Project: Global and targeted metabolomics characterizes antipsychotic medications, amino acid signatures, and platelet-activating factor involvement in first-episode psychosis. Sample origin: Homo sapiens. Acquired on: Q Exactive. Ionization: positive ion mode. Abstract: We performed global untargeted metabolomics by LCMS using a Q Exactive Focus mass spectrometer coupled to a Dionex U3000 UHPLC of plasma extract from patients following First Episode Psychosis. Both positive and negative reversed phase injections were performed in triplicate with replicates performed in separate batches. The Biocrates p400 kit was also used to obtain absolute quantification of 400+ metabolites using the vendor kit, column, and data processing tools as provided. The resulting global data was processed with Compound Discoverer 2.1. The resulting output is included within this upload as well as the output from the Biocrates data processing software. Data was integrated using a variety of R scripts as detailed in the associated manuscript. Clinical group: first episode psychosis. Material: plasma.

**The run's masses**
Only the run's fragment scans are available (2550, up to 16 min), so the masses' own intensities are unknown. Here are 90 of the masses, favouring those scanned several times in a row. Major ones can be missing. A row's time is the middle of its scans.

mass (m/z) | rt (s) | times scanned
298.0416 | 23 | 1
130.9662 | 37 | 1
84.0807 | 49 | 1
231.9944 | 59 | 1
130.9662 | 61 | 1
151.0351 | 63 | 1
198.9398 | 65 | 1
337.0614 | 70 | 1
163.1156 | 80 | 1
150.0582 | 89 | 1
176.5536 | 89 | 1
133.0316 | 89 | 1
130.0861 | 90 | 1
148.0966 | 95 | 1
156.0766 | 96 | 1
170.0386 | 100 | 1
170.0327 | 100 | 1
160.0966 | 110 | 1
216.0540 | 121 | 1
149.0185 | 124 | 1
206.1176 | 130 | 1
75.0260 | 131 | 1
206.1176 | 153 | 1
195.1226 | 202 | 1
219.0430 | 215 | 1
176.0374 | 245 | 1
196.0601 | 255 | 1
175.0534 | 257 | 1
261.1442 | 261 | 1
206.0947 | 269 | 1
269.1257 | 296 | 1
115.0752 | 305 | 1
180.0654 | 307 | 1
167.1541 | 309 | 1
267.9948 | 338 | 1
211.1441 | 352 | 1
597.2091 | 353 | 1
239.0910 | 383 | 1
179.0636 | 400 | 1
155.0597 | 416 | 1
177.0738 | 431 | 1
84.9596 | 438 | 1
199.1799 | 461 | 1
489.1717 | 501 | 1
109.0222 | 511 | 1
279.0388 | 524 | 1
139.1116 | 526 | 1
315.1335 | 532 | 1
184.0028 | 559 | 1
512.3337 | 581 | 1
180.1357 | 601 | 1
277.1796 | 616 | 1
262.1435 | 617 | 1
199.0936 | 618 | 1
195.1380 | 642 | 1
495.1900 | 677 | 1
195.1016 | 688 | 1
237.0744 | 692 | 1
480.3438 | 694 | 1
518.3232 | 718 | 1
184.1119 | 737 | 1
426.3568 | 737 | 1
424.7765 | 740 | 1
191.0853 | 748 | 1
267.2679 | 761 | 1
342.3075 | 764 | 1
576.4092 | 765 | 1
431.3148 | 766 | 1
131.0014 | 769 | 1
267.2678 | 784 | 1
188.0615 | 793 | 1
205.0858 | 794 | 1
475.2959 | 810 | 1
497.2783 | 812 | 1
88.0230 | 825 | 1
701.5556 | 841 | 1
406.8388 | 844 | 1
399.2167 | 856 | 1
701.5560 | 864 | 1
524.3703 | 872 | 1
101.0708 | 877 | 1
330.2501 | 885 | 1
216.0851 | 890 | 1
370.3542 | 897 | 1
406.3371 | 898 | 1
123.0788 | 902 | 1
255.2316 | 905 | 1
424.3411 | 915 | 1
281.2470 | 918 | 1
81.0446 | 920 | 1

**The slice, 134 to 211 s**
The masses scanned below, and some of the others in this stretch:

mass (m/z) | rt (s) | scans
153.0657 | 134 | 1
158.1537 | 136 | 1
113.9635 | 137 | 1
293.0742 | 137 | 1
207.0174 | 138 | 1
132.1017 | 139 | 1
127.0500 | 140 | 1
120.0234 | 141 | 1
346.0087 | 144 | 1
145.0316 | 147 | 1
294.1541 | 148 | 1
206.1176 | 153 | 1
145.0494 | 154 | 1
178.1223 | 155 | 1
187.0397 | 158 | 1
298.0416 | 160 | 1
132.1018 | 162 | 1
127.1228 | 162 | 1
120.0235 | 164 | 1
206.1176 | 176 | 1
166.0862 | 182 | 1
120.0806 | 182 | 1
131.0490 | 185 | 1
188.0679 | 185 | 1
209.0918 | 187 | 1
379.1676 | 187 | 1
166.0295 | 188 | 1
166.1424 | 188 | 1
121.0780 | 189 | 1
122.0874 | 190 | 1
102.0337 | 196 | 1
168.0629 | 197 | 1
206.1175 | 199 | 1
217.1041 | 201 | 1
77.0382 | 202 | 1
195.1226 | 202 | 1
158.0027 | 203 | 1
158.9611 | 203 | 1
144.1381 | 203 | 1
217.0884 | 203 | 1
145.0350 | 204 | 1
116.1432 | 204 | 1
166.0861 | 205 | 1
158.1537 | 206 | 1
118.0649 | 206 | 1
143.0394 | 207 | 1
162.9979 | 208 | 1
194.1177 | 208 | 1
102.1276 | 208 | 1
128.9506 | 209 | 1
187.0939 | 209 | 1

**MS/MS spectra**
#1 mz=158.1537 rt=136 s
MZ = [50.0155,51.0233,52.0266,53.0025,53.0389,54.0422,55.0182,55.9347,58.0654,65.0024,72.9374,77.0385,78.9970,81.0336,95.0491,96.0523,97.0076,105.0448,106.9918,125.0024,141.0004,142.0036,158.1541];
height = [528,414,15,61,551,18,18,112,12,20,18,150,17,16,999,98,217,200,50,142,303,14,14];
Ion formula probably C9H20NO+. This spectrum alone may not be enough to confirm it. Much of the strong signal is not assigned to this ion.

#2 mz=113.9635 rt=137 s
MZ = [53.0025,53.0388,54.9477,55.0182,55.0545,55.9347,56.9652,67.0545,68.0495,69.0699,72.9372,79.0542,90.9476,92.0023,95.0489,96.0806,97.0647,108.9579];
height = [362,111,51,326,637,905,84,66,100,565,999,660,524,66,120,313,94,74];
Reads as iron adduct ion (FeC2H4NO+). (p = 0.93)

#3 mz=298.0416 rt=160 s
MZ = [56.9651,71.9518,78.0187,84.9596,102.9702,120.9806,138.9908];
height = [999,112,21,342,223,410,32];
Reads as inorganic or metal-containing ion. (p = 0.80)

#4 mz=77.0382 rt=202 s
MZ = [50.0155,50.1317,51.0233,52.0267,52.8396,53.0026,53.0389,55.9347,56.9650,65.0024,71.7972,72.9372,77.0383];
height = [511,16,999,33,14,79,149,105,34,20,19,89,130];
Ion formula probably C6H5+. (p = 0.67)

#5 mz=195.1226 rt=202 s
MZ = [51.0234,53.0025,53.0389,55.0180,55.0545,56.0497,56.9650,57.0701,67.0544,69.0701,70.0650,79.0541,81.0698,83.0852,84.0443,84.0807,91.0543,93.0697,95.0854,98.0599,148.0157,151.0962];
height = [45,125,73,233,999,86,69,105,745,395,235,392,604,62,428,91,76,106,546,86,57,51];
Small ions: 98.0599 C5H8NO+, 84.0807 C5H10N+, 84.0443 C4H6NO+, 70.0650 C4H8N+, 57.0701 C4H9+.

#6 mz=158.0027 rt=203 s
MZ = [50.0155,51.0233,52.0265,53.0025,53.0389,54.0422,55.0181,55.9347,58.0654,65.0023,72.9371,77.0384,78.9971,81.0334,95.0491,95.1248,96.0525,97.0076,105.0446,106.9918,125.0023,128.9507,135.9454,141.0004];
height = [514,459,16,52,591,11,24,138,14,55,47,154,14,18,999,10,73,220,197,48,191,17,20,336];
Unknown.

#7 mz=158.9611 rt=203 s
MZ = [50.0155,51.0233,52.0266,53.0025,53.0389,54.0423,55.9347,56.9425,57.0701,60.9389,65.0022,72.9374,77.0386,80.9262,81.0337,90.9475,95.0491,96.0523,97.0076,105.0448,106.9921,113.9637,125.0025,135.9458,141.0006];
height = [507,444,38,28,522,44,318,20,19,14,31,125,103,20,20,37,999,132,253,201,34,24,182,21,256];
Reads as iron adduct ion (FeC3H5NO3+). A better scan would help confirm this. (p = 0.95)

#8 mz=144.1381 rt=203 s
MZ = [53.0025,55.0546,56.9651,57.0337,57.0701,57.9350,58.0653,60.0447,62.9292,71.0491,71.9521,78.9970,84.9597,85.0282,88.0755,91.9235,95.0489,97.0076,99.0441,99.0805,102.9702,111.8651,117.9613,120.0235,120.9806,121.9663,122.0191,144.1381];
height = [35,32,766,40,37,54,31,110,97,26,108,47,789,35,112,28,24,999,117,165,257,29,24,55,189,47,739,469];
Ion formula probably C8H18NO+. This spectrum alone may not be enough to confirm it. Much of the strong signal is not assigned to this ion.

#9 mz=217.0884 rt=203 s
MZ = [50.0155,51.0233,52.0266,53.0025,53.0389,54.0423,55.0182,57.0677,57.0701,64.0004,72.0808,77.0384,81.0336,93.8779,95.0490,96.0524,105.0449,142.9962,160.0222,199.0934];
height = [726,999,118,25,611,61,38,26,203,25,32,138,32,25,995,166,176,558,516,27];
Tentative formulas, best first: C10H17O3S+, score 0.20. Small ions: 95.0490 C6H7O+, 57.0701 C4H9+, 53.0389 C4H5+, 51.0233 C4H3+.

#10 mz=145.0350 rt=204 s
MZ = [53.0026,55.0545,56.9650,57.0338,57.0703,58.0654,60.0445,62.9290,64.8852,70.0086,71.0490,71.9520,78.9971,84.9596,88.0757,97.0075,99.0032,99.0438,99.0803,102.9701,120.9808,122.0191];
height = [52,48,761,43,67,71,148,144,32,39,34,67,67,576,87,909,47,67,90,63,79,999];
No annotation.

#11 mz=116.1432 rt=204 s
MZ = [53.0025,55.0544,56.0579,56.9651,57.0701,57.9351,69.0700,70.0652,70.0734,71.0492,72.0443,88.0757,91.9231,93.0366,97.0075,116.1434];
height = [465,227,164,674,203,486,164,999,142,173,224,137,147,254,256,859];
Mass differences fit C3H9N to 57.0701. Small ions: 57.0701 C4H9+.

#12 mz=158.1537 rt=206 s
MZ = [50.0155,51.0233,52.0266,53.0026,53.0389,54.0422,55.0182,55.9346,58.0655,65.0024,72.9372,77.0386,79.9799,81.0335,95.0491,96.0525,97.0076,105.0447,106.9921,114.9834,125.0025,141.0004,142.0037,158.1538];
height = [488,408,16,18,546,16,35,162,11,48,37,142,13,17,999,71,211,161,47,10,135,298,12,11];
Ion formula probably C9H20NO+. This spectrum alone may not be enough to confirm it. Much of the strong signal is not assigned to this ion.

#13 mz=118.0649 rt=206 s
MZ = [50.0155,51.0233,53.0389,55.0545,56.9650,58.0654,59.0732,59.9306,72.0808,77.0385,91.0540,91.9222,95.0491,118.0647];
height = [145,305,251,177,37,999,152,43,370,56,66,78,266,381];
Fragments: 91.0540 C7H7+, 77.0385 C6H5+, 53.0389 C4H5+, 51.0233 C4H3+. Composition C8H8N+; not identified further.

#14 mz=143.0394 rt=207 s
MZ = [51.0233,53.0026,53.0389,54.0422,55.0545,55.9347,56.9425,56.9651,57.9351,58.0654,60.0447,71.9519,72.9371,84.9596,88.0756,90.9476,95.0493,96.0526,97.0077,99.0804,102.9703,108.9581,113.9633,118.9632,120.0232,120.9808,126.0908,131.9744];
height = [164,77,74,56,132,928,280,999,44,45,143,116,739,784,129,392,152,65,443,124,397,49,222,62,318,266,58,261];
Small ions: 95.0493 C6H7O+, 51.0233 C4H3+.

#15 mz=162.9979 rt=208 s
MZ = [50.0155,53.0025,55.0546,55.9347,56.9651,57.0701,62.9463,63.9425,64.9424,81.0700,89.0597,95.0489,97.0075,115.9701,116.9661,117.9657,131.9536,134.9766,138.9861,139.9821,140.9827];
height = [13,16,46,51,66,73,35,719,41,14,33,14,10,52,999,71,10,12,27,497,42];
Reads as inorganic or metal-containing ion. (p = 0.80)

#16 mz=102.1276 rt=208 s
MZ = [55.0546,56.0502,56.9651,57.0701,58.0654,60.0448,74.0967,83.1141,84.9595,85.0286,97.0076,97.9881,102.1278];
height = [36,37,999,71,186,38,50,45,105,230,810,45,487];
Fragments: 74.0967 C4H12N+, 58.0654 C3H8N+, 57.0701 C4H9+. Likely formula C6H15N ([M+H]+, ion C6H16N+). Much of the strong signal is not assigned to this ion.

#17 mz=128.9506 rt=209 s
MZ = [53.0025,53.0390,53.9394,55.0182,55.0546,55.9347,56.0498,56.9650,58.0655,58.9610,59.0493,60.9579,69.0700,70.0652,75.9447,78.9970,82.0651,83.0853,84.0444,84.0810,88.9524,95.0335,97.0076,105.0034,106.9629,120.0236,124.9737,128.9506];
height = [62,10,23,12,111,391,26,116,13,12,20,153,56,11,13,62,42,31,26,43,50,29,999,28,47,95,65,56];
Reads as iron adduct ion (FeC2H3NO2+). (p = 0.97)

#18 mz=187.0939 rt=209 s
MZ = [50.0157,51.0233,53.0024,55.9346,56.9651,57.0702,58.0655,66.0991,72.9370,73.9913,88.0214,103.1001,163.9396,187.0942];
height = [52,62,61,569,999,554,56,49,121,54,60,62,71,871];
Small ions: 58.0655 C3H8N+, 57.0702 C4H9+.

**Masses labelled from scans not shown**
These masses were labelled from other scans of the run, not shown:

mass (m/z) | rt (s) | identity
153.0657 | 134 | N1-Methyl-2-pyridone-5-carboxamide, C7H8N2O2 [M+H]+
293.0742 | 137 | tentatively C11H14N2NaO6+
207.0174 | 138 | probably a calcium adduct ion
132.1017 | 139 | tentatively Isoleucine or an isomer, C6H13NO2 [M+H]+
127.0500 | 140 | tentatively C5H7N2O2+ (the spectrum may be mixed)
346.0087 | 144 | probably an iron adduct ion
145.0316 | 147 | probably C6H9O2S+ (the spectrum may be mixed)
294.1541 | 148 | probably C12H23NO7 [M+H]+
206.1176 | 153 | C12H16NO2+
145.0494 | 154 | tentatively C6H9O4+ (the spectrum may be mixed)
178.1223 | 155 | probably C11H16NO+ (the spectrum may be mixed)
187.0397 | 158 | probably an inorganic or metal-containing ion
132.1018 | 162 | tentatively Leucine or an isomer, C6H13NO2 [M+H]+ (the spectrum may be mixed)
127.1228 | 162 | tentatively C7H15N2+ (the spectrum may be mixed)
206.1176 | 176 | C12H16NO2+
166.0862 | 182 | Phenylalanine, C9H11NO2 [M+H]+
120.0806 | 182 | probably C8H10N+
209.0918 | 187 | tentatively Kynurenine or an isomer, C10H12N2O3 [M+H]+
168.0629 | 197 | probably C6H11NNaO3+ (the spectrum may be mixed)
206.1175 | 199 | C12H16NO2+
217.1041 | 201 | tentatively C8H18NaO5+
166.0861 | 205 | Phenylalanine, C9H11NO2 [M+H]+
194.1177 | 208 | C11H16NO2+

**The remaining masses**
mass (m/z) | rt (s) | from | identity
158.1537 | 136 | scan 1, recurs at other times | tentatively C9H20NO+ (the spectrum may be mixed) (perhaps background, or a peak's tail)
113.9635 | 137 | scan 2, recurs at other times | probably an iron adduct ion (perhaps background, or a peak's tail)
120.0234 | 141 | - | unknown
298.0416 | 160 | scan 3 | probably an inorganic or metal-containing ion
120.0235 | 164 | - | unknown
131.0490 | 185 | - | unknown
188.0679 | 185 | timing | probably [M+Na]+ of the molecule that gives 166.0862 (Phenylalanine)
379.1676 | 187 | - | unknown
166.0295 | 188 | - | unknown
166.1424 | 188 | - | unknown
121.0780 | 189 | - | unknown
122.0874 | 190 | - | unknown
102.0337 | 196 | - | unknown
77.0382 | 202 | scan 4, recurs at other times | tentatively C6H5+ (perhaps background, or a peak's tail)
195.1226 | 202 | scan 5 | unknown
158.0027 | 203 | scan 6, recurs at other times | unknown (perhaps background, or a peak's tail)
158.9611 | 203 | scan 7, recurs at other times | probably an iron adduct ion (perhaps background, or a peak's tail)
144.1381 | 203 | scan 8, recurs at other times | tentatively C8H18NO+ (the spectrum may be mixed) (perhaps background, or a peak's tail)
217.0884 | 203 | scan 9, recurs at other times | unknown (perhaps background, or a peak's tail)
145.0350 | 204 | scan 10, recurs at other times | unknown (perhaps background, or a peak's tail)
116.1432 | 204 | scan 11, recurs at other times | unknown (perhaps background, or a peak's tail)
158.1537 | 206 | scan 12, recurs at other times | tentatively C9H20NO+ (the spectrum may be mixed) (perhaps background, or a peak's tail)
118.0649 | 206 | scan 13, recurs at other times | probably C8H8N+ (perhaps background, or a peak's tail)
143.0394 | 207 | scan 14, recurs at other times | unknown (perhaps background, or a peak's tail)
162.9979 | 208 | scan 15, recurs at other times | probably an inorganic or metal-containing ion (perhaps background, or a peak's tail)
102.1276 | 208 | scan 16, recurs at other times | probably C6H15N [M+H]+ (the spectrum may be mixed) (perhaps background, or a peak's tail)
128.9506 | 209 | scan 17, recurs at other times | probably an iron adduct ion (perhaps background, or a peak's tail)
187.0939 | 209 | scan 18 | unknown

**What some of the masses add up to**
- At 182 s, 2 masses probably come from one molecule, Phenylalanine (C9H11NO2): 166.0862 [M+H]+ and 188.0679 [M+Na]+.